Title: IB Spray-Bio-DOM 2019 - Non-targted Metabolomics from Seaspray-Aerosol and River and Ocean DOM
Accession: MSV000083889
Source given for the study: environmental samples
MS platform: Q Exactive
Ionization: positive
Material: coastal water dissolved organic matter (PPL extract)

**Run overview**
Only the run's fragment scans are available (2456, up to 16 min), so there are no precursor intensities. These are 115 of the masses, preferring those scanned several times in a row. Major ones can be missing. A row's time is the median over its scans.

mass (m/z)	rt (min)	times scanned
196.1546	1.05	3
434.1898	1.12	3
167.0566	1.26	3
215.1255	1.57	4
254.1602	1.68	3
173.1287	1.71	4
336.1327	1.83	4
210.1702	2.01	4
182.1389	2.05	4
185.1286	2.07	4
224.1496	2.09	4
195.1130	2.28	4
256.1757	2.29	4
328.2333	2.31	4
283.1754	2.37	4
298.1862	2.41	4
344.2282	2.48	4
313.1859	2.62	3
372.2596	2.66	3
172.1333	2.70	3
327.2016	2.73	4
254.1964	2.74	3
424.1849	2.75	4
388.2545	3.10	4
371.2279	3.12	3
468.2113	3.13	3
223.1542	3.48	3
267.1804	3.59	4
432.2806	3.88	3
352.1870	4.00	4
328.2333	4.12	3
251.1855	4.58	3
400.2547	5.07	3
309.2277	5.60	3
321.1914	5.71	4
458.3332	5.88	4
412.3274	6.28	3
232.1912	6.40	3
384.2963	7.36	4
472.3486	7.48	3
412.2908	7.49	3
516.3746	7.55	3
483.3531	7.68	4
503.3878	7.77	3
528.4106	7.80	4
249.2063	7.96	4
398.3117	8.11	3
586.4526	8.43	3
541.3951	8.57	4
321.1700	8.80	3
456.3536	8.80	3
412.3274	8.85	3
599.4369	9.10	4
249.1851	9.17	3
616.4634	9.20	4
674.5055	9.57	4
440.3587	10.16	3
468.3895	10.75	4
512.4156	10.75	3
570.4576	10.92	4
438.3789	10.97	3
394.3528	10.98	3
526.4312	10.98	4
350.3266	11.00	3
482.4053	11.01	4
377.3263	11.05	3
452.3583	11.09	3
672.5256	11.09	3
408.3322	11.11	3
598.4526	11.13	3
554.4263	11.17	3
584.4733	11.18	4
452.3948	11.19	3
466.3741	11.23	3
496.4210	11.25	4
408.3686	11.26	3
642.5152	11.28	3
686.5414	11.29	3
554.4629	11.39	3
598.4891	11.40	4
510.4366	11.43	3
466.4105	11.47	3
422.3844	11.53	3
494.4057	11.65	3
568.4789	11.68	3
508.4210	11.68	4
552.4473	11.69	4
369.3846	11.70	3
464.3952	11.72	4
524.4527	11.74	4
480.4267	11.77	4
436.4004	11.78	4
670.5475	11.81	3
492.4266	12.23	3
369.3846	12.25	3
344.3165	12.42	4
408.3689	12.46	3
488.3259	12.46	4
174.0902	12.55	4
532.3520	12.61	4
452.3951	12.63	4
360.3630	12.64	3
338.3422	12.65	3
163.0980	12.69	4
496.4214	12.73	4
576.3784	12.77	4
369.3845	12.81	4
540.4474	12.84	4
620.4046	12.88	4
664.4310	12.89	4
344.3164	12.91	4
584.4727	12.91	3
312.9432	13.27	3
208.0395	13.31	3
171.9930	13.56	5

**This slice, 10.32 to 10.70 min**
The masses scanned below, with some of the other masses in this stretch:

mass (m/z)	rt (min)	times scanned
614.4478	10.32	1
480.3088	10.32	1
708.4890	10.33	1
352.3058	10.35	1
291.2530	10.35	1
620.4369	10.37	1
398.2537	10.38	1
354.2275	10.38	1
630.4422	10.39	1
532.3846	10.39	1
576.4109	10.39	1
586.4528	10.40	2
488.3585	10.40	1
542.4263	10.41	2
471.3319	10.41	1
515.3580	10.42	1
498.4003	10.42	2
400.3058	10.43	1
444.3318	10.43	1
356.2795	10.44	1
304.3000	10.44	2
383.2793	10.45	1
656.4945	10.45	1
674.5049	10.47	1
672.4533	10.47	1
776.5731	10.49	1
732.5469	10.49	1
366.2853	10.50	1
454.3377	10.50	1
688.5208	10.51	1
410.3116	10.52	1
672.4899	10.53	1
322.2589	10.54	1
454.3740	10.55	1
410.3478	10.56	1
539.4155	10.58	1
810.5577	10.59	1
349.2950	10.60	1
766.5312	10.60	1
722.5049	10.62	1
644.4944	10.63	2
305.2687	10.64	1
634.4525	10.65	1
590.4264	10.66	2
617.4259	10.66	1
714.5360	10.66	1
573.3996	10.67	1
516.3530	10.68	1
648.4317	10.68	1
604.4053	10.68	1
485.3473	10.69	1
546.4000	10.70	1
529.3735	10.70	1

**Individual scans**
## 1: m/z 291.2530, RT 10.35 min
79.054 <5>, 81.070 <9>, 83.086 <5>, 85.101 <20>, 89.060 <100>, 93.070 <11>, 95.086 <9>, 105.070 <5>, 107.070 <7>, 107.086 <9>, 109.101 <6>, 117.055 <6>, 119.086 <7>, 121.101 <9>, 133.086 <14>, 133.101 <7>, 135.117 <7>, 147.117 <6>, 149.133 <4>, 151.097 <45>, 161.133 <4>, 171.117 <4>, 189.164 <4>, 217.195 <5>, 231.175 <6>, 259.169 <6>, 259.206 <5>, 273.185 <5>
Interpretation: Likely formula C16H34O4 ([M+H]+, ion C16H35O4+). A better scan would help confirm this. Confidence 0.85.
Peak formulas, by exact mass: 79.054: C6H7+; 81.070: C6H9+; 83.086: C6H11+; 85.101: C6H13+; 93.070: C7H9+; 95.086: C7H11+; 105.070: C8H9+; 107.070: C4H11O3+; 107.086: C8H11+; 109.101: C8H13+; 117.055: C5H9O3+; 119.086: C9H11+; 121.101: C9H13+; 135.117: C10H15+; 147.117: C11H15+; 149.133: C11H17+; 151.097: C6H15O4+; 189.164: C14H21+

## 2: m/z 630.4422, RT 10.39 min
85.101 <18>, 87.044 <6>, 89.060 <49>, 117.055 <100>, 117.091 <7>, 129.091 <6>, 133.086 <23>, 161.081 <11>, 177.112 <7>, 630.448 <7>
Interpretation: Likely formula C30H60O12 ([M+NH4]+, ion C30H64NO12+). Confidence 0.99.
Peak formulas, by exact mass: 85.101: C6H13+; 87.044: C4H7O2+; 89.060: C4H9O2+; 117.055: C5H9O3+; 117.091: C6H13O2+; 129.091: C7H13O2+; 161.081: C7H13O4+; 177.112: C8H17O4+; 630.448: precursor

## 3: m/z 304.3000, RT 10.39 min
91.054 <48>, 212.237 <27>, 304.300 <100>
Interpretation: [M]+ of C21H38N: Benzododecinium, CCCCCCCCCCCC[N+](C)(C)Cc1ccccc1, or an isomer much like it. Confidence 0.97. Class: Benzene and substituted derivatives.
Peak formulas, by exact mass: 91.054: C7H7+; 212.237: C14H30N+; 304.300: precursor

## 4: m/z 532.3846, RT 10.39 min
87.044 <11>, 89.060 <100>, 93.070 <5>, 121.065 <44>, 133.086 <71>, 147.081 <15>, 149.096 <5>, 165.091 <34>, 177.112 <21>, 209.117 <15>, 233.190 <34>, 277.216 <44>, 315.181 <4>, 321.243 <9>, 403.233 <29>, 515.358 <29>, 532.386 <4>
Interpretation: [M+NH4]+ of C28H50O8, probably CC(C)(C)CC(C)(C)c1ccc(OCCOCCOCCOCCOCCOCCOCCO)cc1. Confidence 0.78. Class: Benzene and substituted derivatives.
Candidates for C28H50O8 [M+NH4]+, with the chance of each: 0.78 CC(C)(C)CC(C)(C)c1ccc(OCCOCCOCCOCCOCCOCCOCCO)cc1; 0.22 other
Peak formulas, by exact mass: 87.044: C4H7O2+; 93.070: C7H9+; 121.065: C8H9O+; 147.081: C10H11O+; 149.096: C10H13O+; 165.091: C10H13O2+; 209.117: C12H17O3+; 233.190: C16H25O+ from *CCOc1ccc(C(C)(C)CC(C)(C)C)cc1; 277.216: C18H29O2+ from *CCOCCOc1ccc(C(C)(C)CC(C)(C)C)cc1; 315.181: C16H27O6+; 403.233: C20H35O8+ from *c1ccc(OCCOCCOCCOCCOCCOCCOCCO)cc1; 515.358: C28H51O8+; 532.386: precursor

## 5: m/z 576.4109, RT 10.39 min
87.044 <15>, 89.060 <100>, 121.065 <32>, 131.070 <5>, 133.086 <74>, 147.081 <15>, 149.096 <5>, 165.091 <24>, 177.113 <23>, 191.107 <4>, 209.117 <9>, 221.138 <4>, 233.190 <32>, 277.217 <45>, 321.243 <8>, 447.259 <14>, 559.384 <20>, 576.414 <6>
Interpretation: [M+NH4]+ of C30H54O9; best candidate, uncertain: Anapoe-X-114, CC(C)(C)CC(C)(C)c1ccc(OCCOCCOCCOCCOCCOCCOCCOCCO)cc1. Confidence 0.53.
Candidates for C30H54O9 [M+NH4]+, with the chance of each: 0.53 Anapoe-X-114, CC(C)(C)CC(C)(C)c1ccc(OCCOCCOCCOCCOCCOCCOCCOCCO)cc1; 0.11 CCCCCCCCc1ccc(OCCOCCOCCOCCOCCOCCOCCOCCO)cc1; 0.36 other
Peak formulas, by exact mass: 87.044: C4H7O2+; 89.060: C4H9O2+; 121.065: C8H9O+; 131.070: C6H11O3+; 147.081: C10H11O+; 149.096: C10H13O+; 165.091: C10H13O2+; 177.113: C8H17O4+; 191.107: C12H15O2+; 209.117: C12H17O3+; 221.138: C10H21O5+; 233.190: C16H25O+; 277.217: C18H29O2+; 447.259: C22H39O9+; 559.384: C30H55O9+; 576.414: precursor

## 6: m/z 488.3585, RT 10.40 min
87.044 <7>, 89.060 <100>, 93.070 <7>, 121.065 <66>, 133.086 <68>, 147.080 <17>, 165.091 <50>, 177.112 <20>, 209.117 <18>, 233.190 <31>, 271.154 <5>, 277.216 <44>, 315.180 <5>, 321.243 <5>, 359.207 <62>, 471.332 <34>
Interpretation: [M+NH4]+ of C26H46O7, probably CC(C)(C)CC(C)(C)c1ccc(OCCOCCOCCOCCOCCOCCO)cc1. Confidence 0.78. Class: Benzene and substituted derivatives.
Candidates for C26H46O7 [M+NH4]+, with the chance of each: 0.78 CC(C)(C)CC(C)(C)c1ccc(OCCOCCOCCOCCOCCOCCO)cc1; 0.22 other
Peak formulas, by exact mass: 87.044: C4H7O2+; 93.070: C7H9+; 121.065: C8H9O+; 147.080: C10H11O+; 165.091: C10H13O2+; 209.117: C12H17O3+; 233.190: C16H25O+ from *CCOc1ccc(C(C)(C)CC(C)(C)C)cc1; 271.154: C14H23O5+; 315.180: C16H27O6+; 359.207: C18H31O7+ from *c1ccc(OCCOCCOCCOCCOCCOCCO)cc1; 471.332: C26H47O7+

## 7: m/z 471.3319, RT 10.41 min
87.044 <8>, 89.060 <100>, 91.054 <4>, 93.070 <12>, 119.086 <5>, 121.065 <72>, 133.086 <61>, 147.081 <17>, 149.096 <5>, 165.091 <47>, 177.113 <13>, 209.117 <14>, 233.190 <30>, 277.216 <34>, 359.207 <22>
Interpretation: Comes out with scan 6, and together they fit one molecule, C26H46O7, as [M+NH4]+ there and [M+H]+ here. [M+H]+ of C26H46O7, probably CC(C)(C)CC(C)(C)c1ccc(OCCOCCOCCOCCOCCOCCO)cc1. Confidence 0.71. Class: Benzene and substituted derivatives.
Candidates for C26H46O7 [M+H]+, with the chance of each: 0.71 CC(C)(C)CC(C)(C)c1ccc(OCCOCCOCCOCCOCCOCCO)cc1; 0.29 other
Peak formulas, by exact mass: 87.044: C4H7O2+; 91.054: C7H7+; 93.070: C7H9+; 119.086: C9H11+; 121.065: C8H9O+; 147.081: C10H11O+; 149.096: C10H13O+; 165.091: C10H13O2+; 209.117: C12H17O3+; 233.190: C16H25O+ from *CCOc1ccc(C(C)(C)CC(C)(C)C)cc1; 277.216: C18H29O2+ from *CCOCCOc1ccc(C(C)(C)CC(C)(C)C)cc1; 359.207: C18H31O7+ from *c1ccc(OCCOCCOCCOCCOCCOCCO)cc1

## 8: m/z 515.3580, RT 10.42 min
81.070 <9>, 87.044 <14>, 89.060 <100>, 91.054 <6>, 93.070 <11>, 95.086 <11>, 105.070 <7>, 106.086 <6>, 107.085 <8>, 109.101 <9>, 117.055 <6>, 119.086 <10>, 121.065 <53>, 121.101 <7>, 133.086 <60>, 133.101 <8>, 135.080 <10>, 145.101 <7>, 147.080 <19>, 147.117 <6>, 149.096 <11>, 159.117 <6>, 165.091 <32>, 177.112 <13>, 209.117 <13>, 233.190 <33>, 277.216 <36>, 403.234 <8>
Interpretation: Comes out with scan 4, and together they fit one molecule, C28H50O8, as [M+NH4]+ there and [M+H]+ here. [M+H]+ of C28H50O8; best candidate, uncertain: CC(C)(C)CC(C)(C)c1ccc(OCCOCCOCCOCCOCCOCCOCCO)cc1. Confidence 0.69.
Candidates for C28H50O8 [M+H]+, with the chance of each: 0.69 CC(C)(C)CC(C)(C)c1ccc(OCCOCCOCCOCCOCCOCCOCCO)cc1; 0.31 other
Peak formulas, by exact mass: 81.070: C6H9+; 87.044: C4H7O2+; 91.054: C7H7+; 93.070: C7H9+; 95.086: C7H11+; 105.070: C8H9+; 107.085: C8H11+; 109.101: C8H13+; 117.055: C5H9O3+; 119.086: C9H11+; 121.065: C8H9O+; 121.101: C9H13+; 135.080: C9H11O+; 145.101: C11H13+; 147.080: C10H11O+; 147.117: C11H15+; 149.096: C10H13O+; 159.117: C12H15+; 165.091: C10H13O2+; 209.117: C12H17O3+; 233.190: C16H25O+; 277.216: C18H29O2+; 403.234: C20H35O8+

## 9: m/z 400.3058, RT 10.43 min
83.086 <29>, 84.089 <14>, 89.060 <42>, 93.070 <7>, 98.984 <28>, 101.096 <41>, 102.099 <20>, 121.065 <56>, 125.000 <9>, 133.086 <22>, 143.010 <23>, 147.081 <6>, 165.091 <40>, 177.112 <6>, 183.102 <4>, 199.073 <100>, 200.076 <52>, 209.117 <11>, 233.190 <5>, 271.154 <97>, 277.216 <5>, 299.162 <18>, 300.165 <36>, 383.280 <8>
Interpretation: Likely formula C22H38O5 ([M+NH4]+, ion C22H42NO5+). Confidence 0.99. Class: Benzene and substituted derivatives.
Candidates for C22H38O5 [M+NH4]+, with the chance of each: 0.44 Triton X-45(n=4), CC(C)(C)CC(C)(C)c1ccc(OCCOCCOCCOCCO)cc1; 0.56 other
Peak formulas, by exact mass: 83.086: C6H11+; 93.070: C7H9+; 101.096: C6H13O+; 121.065: C8H9O+; 147.081: C10H11O+; 165.091: C10H13O2+; 183.102: C10H15O3+; 209.117: C12H17O3+; 271.154: C14H23O5+; 383.280: C22H39O5+

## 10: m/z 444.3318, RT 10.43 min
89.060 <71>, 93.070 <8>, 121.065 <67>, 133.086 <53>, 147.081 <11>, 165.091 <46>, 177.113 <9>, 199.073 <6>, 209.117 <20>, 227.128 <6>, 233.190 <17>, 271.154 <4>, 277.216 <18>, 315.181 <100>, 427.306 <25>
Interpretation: [M+NH4]+ of C24H42O6, probably CC(C)(C)CC(C)(C)c1ccc(OCCOCCOCCOCCOCCO)cc1. Confidence 0.76. Class: Benzene and substituted derivatives.
Candidates for C24H42O6 [M+NH4]+, with the chance of each: 0.76 CC(C)(C)CC(C)(C)c1ccc(OCCOCCOCCOCCOCCO)cc1; 0.24 other
Peak formulas, by exact mass: 93.070: C7H9+; 121.065: C8H9O+; 147.081: C10H11O+; 165.091: C10H13O2+; 209.117: C12H17O3+; 227.128: C12H19O4+; 233.190: C16H25O+ from *CCOc1ccc(C(C)(C)CC(C)(C)C)cc1; 271.154: C14H23O5+; 315.181: C16H27O6+ from *c1ccc(OCCOCCOCCOCCOCCO)cc1; 427.306: C24H43O6+

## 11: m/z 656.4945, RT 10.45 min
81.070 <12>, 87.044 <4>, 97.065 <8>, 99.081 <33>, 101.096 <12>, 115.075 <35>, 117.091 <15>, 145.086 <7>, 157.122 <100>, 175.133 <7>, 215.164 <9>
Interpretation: Likely formula C33H66O11 ([M+NH4]+, ion C33H70NO11+). Confidence 0.80.
Candidates for C33H66O11 [M+NH4]+, with the chance of each: 0.09 C=CCOCC(C)OCC(C)OCC(C)OCC(C)OCC(C)OCC(C)OCC(C)OCC(C)OCC(C)OCC(C)O (in silico); 0.06 C=CCOC(C)COC(C)COC(C)COC(C)COC(C)COC(C)COC(C)COC(C)COC(C)COC(C)CO (in silico); 0.05 C=CCOCCCOCCCOCCCOCCCOCCCOCCCOCCCOCCCOCCCOCC(C)O; 0.03 CCC(C)(C)C(=O)OCC(C)OCC(C)OCC(C)OCC(C)OCC(C)OCC(C)OCC(C)OCC(C)OCC(C)O; 0.77 other
Peak formulas, by exact mass: 81.070: C6H9+; 87.044: C4H7O2+; 97.065: C6H9O+; 99.081: C6H11O+; 101.096: C6H13O+; 115.075: C6H11O2+; 117.091: C6H13O2+; 145.086: C7H13O3+; 157.122: C9H17O2+; 175.133: C9H19O3+; 215.164: C12H23O3+

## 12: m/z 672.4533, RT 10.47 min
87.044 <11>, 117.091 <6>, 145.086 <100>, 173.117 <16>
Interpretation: [M+NH4]+ of C32H62O13; a weak lead is CCCCCCCCCCCC(=O)OCCOCCOCCOCCOCCOCCOCCOCCOCCOCC(=O)O or something close to it. A better scan would help confirm this. Confidence 0.50.
Peak formulas, by exact mass: 87.044: C4H7O2+; 117.091: C6H13O2+; 145.086: C7H13O3+; 173.117: C9H17O3+

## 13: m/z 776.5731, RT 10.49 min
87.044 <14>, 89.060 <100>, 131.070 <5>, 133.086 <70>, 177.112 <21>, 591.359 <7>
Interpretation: Tentative composition C38H82NO14+. Confidence 0.50. Class: Organooxygen compounds.
Candidates for C38H78O14 [M+NH4]+, with the chance of each: 0.42 CCCCCCCCCCCCOCCOCCOCCOCCOCCOCCOCCOCCOCCOCCOCCOCCOCCO; 0.58 other
Peak formulas, by exact mass: 87.044: C4H7O2+; 89.060: C4H9O2+; 131.070: C6H11O3+; 177.112: C8H17O4+; 591.359: C26H55O14+

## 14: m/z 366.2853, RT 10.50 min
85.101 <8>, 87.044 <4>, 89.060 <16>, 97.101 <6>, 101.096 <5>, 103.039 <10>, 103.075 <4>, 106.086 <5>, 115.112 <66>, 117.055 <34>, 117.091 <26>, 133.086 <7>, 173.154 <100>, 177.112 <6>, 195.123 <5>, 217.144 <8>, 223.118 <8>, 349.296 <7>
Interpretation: Likely formula C18H36O6 ([M+NH4]+, ion C18H40NO6+). Confidence 0.83.
Peak formulas, by exact mass: 85.101: C6H13+; 87.044: C4H7O2+; 89.060: C4H9O2+; 97.101: C7H13+; 101.096: C6H13O+; 103.039: C4H7O3+; 103.075: C5H11O2+; 115.112: C7H15O+; 117.055: C5H9O3+; 117.091: C6H13O2+; 173.154: C10H21O2+; 177.112: C8H17O4+; 195.123: C8H19O5+; 223.118: C9H19O6+

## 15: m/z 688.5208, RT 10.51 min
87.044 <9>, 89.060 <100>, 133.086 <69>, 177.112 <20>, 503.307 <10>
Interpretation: Likely formula C34H70O12 ([M+NH4]+, ion C34H74NO12+). Confidence 0.89. Class: Organooxygen compounds.
Candidates for C34H70O12 [M+NH4]+, with the chance of each: 0.36 CCCCCCCCCCCCOCCOCCOCCOCCOCCOCCOCCOCCOCCOCCOCCO; 0.04 CCCCCCCCCCC(C)OCCOCCOCCOCCOCCOCCOCCOCCOCCOCCOCCO (in silico); 0.60 other
Peak formulas, by exact mass: 87.044: C4H7O2+; 89.060: C4H9O2+; 177.112: C8H17O4+; 503.307: C22H47O12+

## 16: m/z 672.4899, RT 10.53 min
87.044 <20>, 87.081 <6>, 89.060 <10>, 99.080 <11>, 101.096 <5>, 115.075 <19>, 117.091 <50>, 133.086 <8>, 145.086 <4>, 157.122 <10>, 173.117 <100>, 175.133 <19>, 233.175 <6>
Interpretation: Likely formula C33H66O12 ([M+NH4]+, ion C33H70NO12+). Confidence 0.86.
Peak formulas, by exact mass: 87.044: C4H7O2+; 87.081: C5H11O+; 89.060: C4H9O2+; 99.080: C6H11O+; 101.096: C6H13O+; 115.075: C6H11O2+; 117.091: C6H13O2+; 145.086: C7H13O3+; 157.122: C9H17O2+; 173.117: C9H17O3+; 175.133: C9H19O3+; 233.175: C12H25O4+

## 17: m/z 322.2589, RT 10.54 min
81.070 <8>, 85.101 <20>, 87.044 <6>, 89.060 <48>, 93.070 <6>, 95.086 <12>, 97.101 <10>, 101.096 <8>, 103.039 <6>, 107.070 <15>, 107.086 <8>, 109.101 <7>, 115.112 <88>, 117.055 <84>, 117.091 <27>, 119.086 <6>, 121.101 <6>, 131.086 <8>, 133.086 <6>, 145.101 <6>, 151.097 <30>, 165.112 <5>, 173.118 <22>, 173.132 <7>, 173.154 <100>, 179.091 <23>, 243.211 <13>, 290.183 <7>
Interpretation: Tentative composition C16H36NO5+. Confidence 0.85.
Peak formulas, by exact mass: 81.070: C6H9+; 85.101: C6H13+; 87.044: C4H7O2+; 89.060: C4H9O2+; 93.070: C7H9+; 95.086: C7H11+; 97.101: C7H13+; 101.096: C6H13O+; 103.039: C4H7O3+; 107.070: C4H11O3+; 107.086: C8H11+; 109.101: C8H13+; 115.112: C7H15O+; 117.055: C5H9O3+; 117.091: C6H13O2+; 119.086: C9H11+; 121.101: C9H13+; 131.086: C10H11+; 145.101: C11H13+; 151.097: C6H15O4+; 165.112: C7H17O4+; 173.132: C13H17+; 173.154: C10H21O2+; 179.091: C7H15O5+

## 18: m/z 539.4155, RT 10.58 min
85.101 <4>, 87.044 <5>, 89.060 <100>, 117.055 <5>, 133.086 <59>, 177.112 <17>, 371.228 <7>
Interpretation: [M+H]+ of C28H58O9; probably Octaethylene glycol monododecyl ether, CCCCCCCCCCCCOCCOCCOCCOCCOCCOCCOCCOCCO or a near isomer. Confidence 0.78. Class: Organooxygen compounds.
Peak formulas, by exact mass: 85.101: C6H13+; 87.044: C4H7O2+; 89.060: C4H9O2+; 117.055: C5H9O3+; 177.112: C8H17O4+; 371.228: C16H35O9+

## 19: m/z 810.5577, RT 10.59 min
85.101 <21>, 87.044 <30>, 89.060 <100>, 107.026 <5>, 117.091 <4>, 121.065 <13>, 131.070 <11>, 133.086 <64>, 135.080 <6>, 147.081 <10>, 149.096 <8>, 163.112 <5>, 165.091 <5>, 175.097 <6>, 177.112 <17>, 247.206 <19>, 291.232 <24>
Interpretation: [M+NH4]+ of C41H76O14; a weak lead is CCCCCCCCCc1ccc(OCCOCCOCCOCCOCCOCCOCCOCCOCCOCCOCCOCCOCCO)cc1 or something close to it. Confidence 0.52. Class: Phenol ethers.
Candidates for C41H76O14 [M+NH4]+, with the chance of each: 0.23 CCCCCCCCCc1ccc(OCCOCCOCCOCCOCCOCCOCCOCCOCCOCCOCCOCCOCCO)cc1; 0.05 CCCCCCC(C)(C)c1ccc(OCCOCCOCCOCCOCCOCCOCCOCCOCCOCCOCCOCCOCCO)cc1; 0.05 CCC(C)CCC(CC)c1ccc(OCCOCCOCCOCCOCCOCCOCCOCCOCCOCCOCCOCCOCCO)cc1; 0.03 CCCCCC(C)(CC)c1ccc(OCCOCCOCCOCCOCCOCCOCCOCCOCCOCCOCCOCCOCCO)cc1; 0.64 other
Peak formulas, by exact mass: 85.101: C6H13+; 87.044: C4H7O2+; 89.060: C4H9O2+; 117.091: C6H13O2+; 121.065: C8H9O+; 131.070: C6H11O3+; 135.080: C9H11O+; 147.081: C10H11O+; 149.096: C10H13O+; 163.112: C11H15O+; 165.091: C10H13O2+; 175.097: C8H15O4+; 177.112: C8H17O4+; 247.206: C17H27O+; 291.232: C19H31O2+

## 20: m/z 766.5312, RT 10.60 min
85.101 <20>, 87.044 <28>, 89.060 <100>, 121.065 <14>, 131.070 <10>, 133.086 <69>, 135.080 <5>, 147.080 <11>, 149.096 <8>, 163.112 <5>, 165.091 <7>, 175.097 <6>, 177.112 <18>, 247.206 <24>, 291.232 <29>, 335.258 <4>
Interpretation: [M+NH4]+ of C39H72O13; a weak lead is CCCCCCCCCc1ccc(OCCOCCOCCOCCOCCOCCOCCOCCOCCOCCOCCOCCO)cc1 or something close to it. Confidence 0.52.
Candidates for C39H72O13 [M+NH4]+, with the chance of each: 0.33 CCCCCCCCCc1ccc(OCCOCCOCCOCCOCCOCCOCCOCCOCCOCCOCCOCCO)cc1; 0.04 CCCCCCC(C)(C)c1ccc(OCCOCCOCCOCCOCCOCCOCCOCCOCCOCCOCCOCCO)cc1; 0.63 other
Peak formulas, by exact mass: 85.101: C6H13+; 87.044: C4H7O2+; 89.060: C4H9O2+; 121.065: C8H9O+; 131.070: C6H11O3+; 135.080: C9H11O+; 147.080: C10H11O+; 149.096: C10H13O+; 163.112: C11H15O+; 165.091: C10H13O2+; 175.097: C8H15O4+; 177.112: C8H17O4+; 247.206: C17H27O+; 291.232: C19H31O2+; 335.258: C21H35O3+

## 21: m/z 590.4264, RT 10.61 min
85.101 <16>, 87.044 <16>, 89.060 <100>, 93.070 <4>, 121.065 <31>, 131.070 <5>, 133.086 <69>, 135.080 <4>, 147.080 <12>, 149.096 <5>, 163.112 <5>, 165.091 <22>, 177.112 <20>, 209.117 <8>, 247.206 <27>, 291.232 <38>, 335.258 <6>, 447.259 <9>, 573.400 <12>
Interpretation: [M+NH4]+ of C31H56O9; a weak lead is CCCCCCCCCc1ccc(OCCOCCOCCOCCOCCOCCOCCOCCO)cc1 or something close to it. Confidence 0.52. Class: Phenol ethers.
Candidates for C31H56O9 [M+NH4]+, with the chance of each: 0.30 CCCCCCCCCc1ccc(OCCOCCOCCOCCOCCOCCOCCOCCO)cc1; 0.20 CCCCCCC(C)(C)c1ccc(OCCOCCOCCOCCOCCOCCOCCOCCO)cc1; 0.50 other
Peak formulas, by exact mass: 85.101: C6H13+; 87.044: C4H7O2+; 93.070: C7H9+; 121.065: C8H9O+; 131.070: C6H11O3+; 135.080: C9H11O+; 147.080: C10H11O+; 149.096: C10H13O+; 163.112: C11H15O+; 165.091: C10H13O2+; 209.117: C12H17O3+; 247.206: C17H27O+; 291.232: C19H31O2+; 447.259: C22H39O9+; 573.400: C31H57O9+

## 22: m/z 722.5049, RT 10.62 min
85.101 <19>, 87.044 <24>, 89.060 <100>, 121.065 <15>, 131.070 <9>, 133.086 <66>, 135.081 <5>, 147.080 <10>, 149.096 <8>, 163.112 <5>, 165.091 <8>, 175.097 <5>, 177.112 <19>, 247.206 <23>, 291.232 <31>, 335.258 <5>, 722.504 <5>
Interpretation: [M+NH4]+ of C37H68O12; a weak lead is CCCCCCCCCc1ccc(OCCOCCOCCOCCOCCOCCOCCOCCOCCOCCOCCO)cc1 or something close to it. Confidence 0.52. Class: Phenol ethers.
Candidates for C37H68O12 [M+NH4]+, with the chance of each: 0.37 CCCCCCCCCc1ccc(OCCOCCOCCOCCOCCOCCOCCOCCOCCOCCOCCO)cc1; 0.11 CCCCCCC(C)(C)c1ccc(OCCOCCOCCOCCOCCOCCOCCOCCOCCOCCOCCO)cc1; 0.06 CCC(C)CCC(CC)c1ccc(OCCOCCOCCOCCOCCOCCOCCOCCOCCOCCOCCO)cc1; 0.46 other
Peak formulas, by exact mass: 85.101: C6H13+; 87.044: C4H7O2+; 89.060: C4H9O2+; 121.065: C8H9O+; 131.070: C6H11O3+; 135.081: C9H11O+; 147.080: C10H11O+; 149.096: C10H13O+; 163.112: C11H15O+; 165.091: C10H13O2+; 175.097: C8H15O4+; 177.112: C8H17O4+; 247.206: C17H27O+; 291.232: C19H31O2+; 335.258: C21H35O3+; 722.504: precursor

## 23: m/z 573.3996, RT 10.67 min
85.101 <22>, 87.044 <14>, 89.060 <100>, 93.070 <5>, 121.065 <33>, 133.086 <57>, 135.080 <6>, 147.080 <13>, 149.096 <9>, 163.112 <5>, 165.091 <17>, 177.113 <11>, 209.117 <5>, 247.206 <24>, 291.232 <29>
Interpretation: Elutes with scan 21, and together they fit one molecule, C31H56O9, as [M+NH4]+ there and [M+H]+ here. [M+H]+ of C31H56O9; a weak lead is CCCCCCCCCc1ccc(OCCOCCOCCOCCOCCOCCOCCOCCO)cc1 or something close to it. Confidence 0.52. Class: Phenol ethers.
Candidates for C31H56O9 [M+H]+, with the chance of each: 0.25 CCCCCCCCCc1ccc(OCCOCCOCCOCCOCCOCCOCCOCCO)cc1; 0.06 CCCCCCC(C)(C)c1ccc(OCCOCCOCCOCCOCCOCCOCCOCCO)cc1; 0.03 CCC(C)CCC(CC)c1ccc(OCCOCCOCCOCCOCCOCCOCCOCCO)cc1; 0.66 other
Peak formulas, by exact mass: 85.101: C6H13+; 87.044: C4H7O2+; 93.070: C7H9+; 121.065: C8H9O+; 135.080: C9H11O+; 147.080: C10H11O+; 149.096: C10H13O+; 163.112: C11H15O+; 165.091: C10H13O2+; 209.117: C12H17O3+; 247.206: C17H27O+; 291.232: C19H31O2+

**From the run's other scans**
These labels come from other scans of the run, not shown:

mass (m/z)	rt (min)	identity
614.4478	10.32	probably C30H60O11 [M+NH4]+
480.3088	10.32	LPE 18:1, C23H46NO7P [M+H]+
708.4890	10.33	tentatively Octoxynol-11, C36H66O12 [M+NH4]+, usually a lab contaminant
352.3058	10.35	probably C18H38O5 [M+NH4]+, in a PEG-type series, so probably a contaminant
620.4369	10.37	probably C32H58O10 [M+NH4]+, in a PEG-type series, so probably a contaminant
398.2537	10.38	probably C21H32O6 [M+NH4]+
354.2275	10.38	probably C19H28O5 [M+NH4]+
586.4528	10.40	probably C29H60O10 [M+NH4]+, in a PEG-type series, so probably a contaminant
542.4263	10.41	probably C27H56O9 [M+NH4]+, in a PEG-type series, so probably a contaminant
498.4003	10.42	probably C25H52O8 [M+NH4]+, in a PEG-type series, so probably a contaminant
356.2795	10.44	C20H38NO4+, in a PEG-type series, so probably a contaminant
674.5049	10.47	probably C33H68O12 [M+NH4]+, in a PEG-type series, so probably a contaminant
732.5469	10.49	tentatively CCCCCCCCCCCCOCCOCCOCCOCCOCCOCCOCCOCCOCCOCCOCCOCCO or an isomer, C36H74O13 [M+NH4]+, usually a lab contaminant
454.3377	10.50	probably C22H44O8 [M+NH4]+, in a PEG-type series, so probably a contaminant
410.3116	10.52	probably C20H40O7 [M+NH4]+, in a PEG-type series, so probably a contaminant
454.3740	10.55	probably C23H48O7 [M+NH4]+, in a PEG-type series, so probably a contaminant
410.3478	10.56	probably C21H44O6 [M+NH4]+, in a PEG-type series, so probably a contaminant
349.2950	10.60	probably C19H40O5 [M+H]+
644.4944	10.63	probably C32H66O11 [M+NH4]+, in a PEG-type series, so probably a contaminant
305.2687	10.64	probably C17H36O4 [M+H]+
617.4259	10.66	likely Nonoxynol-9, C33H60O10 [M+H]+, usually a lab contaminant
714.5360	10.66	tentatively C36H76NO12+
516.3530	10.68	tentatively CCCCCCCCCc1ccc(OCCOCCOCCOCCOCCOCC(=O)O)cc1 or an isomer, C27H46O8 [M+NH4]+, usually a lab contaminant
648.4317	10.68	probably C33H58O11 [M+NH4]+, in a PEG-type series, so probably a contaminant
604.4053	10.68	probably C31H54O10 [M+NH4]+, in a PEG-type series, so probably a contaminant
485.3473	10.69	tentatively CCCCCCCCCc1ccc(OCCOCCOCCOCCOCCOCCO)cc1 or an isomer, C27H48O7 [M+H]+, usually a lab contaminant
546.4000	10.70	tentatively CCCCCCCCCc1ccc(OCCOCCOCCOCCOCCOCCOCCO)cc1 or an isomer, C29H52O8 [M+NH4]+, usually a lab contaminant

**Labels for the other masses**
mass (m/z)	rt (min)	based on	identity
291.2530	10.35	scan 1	probably C16H34O4 [M+H]+
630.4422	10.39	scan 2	probably C30H60O12 [M+NH4]+, in a PEG-type series, so probably a contaminant
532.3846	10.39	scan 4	likely CC(C)(C)CC(C)(C)c1ccc(OCCOCCOCCOCCOCCOCCOCCO)cc1, C28H50O8 [M+NH4]+, usually a lab contaminant
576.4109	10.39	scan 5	tentatively Anapoe-X-114, C30H54O9 [M+NH4]+, usually a lab contaminant
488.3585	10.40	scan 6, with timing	probably [M+NH4]+ of the molecule that gives 471.3319 (C26H46O7), usually a lab contaminant
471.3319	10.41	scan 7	likely CC(C)(C)CC(C)(C)c1ccc(OCCOCCOCCOCCOCCOCCO)cc1, C26H46O7 [M+H]+, usually a lab contaminant
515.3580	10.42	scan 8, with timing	probably [M+H]+ of the molecule that gives 532.3846 (C28H50O8), usually a lab contaminant
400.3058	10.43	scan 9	probably C22H38O5 [M+NH4]+, in a PEG-type series, so probably a contaminant
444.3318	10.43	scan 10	likely CC(C)(C)CC(C)(C)c1ccc(OCCOCCOCCOCCOCCO)cc1, C24H42O6 [M+NH4]+, usually a lab contaminant
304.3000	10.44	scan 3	Benzododecinium or an isomer, C21H38N [M]+, usually a lab contaminant
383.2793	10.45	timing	probably [M+H]+ of the molecule that gives 400.3058 (C22H38O5), in a PEG-type series, so probably a contaminant
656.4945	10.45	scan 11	probably C33H66O11 [M+NH4]+
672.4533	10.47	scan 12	tentatively CCCCCCCCCCCC(=O)OCCOCCOCCOCCOCCOCCOCCOCCOCCOCC(=O)O or an isomer, C32H62O13 [M+NH4]+, usually a lab contaminant
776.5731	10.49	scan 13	tentatively C38H82NO14+, in a PEG-type series, so probably a contaminant
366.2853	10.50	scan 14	probably C18H36O6 [M+NH4]+, in a PEG-type series, so probably a contaminant
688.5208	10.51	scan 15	probably C34H70O12 [M+NH4]+, in a PEG-type series, so probably a contaminant
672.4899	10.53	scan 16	probably C33H66O12 [M+NH4]+, in a PEG-type series, so probably a contaminant
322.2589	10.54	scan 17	tentatively C16H36NO5+, in a PEG-type series, so probably a contaminant
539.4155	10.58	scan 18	likely Octaethylene glycol monododecyl ether or an isomer, C28H58O9 [M+H]+, usually a lab contaminant
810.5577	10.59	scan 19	tentatively CCCCCCCCCc1ccc(OCCOCCOCCOCCOCCOCCOCCOCCOCCOCCOCCOCCOCCO)cc1 or an isomer, C41H76O14 [M+NH4]+, usually a lab contaminant
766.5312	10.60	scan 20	tentatively CCCCCCCCCc1ccc(OCCOCCOCCOCCOCCOCCOCCOCCOCCOCCOCCOCCO)cc1 or an isomer, C39H72O13 [M+NH4]+, usually a lab contaminant
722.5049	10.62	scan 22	tentatively CCCCCCCCCc1ccc(OCCOCCOCCOCCOCCOCCOCCOCCOCCOCCOCCO)cc1 or an isomer, C37H68O12 [M+NH4]+, usually a lab contaminant
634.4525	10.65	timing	probably [M+NH4]+ of the molecule that gives 617.4259 (likely Nonoxynol-9), usually a lab contaminant
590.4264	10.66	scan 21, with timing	probably [M+NH4]+ of the molecule that gives 573.3996 (tentatively CCCCCCCCCc1ccc(OCCOCCOCCOCCOCCOCCOCCOCCO)cc1 or an isomer), usually a lab contaminant
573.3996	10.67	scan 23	tentatively CCCCCCCCCc1ccc(OCCOCCOCCOCCOCCOCCOCCOCCO)cc1 or an isomer, C31H56O9 [M+H]+, usually a lab contaminant
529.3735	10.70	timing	probably [M+H]+ of the molecule that gives 546.4000 (tentatively CCCCCCCCCc1ccc(OCCOCCOCCOCCOCCOCCOCCO)cc1 or an isomer), usually a lab contaminant

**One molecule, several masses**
- At 10.39 min, 2 masses probably come from one molecule, likely CC(C)(C)CC(C)(C)c1ccc(OCCOCCOCCOCCOCCOCCOCCO)cc1 (C28H50O8), usually a lab contaminant: 532.3846 [M+NH4]+ and 515.3580 [M+H]+.
- At 10.41 min, 2 masses probably come from one molecule, likely CC(C)(C)CC(C)(C)c1ccc(OCCOCCOCCOCCOCCOCCO)cc1 (C26H46O7), usually a lab contaminant: 471.3319 [M+H]+ and 488.3585 [M+NH4]+.
- At 10.43 min, 2 masses probably come from one molecule, C22H38O5, in a PEG-type series, so probably a contaminant: 400.3058 [M+NH4]+ and 383.2793 [M+H]+.
- At 10.66 min, 2 masses probably come from one molecule, likely Nonoxynol-9 (C33H60O10), usually a lab contaminant: 617.4259 [M+H]+ and 634.4525 [M+NH4]+.
- At 10.67 min, 2 masses probably come from one molecule, tentatively CCCCCCCCCc1ccc(OCCOCCOCCOCCOCCOCCOCCOCCO)cc1 or an isomer (C31H56O9), usually a lab contaminant: 573.3996 [M+H]+ and 590.4264 [M+NH4]+.
- At 10.70 min, 2 masses probably come from one molecule, tentatively CCCCCCCCCc1ccc(OCCOCCOCCOCCOCCOCCOCCO)cc1 or an isomer (C29H52O8), usually a lab contaminant: 546.4000 [M+NH4]+ and 529.3735 [M+H]+.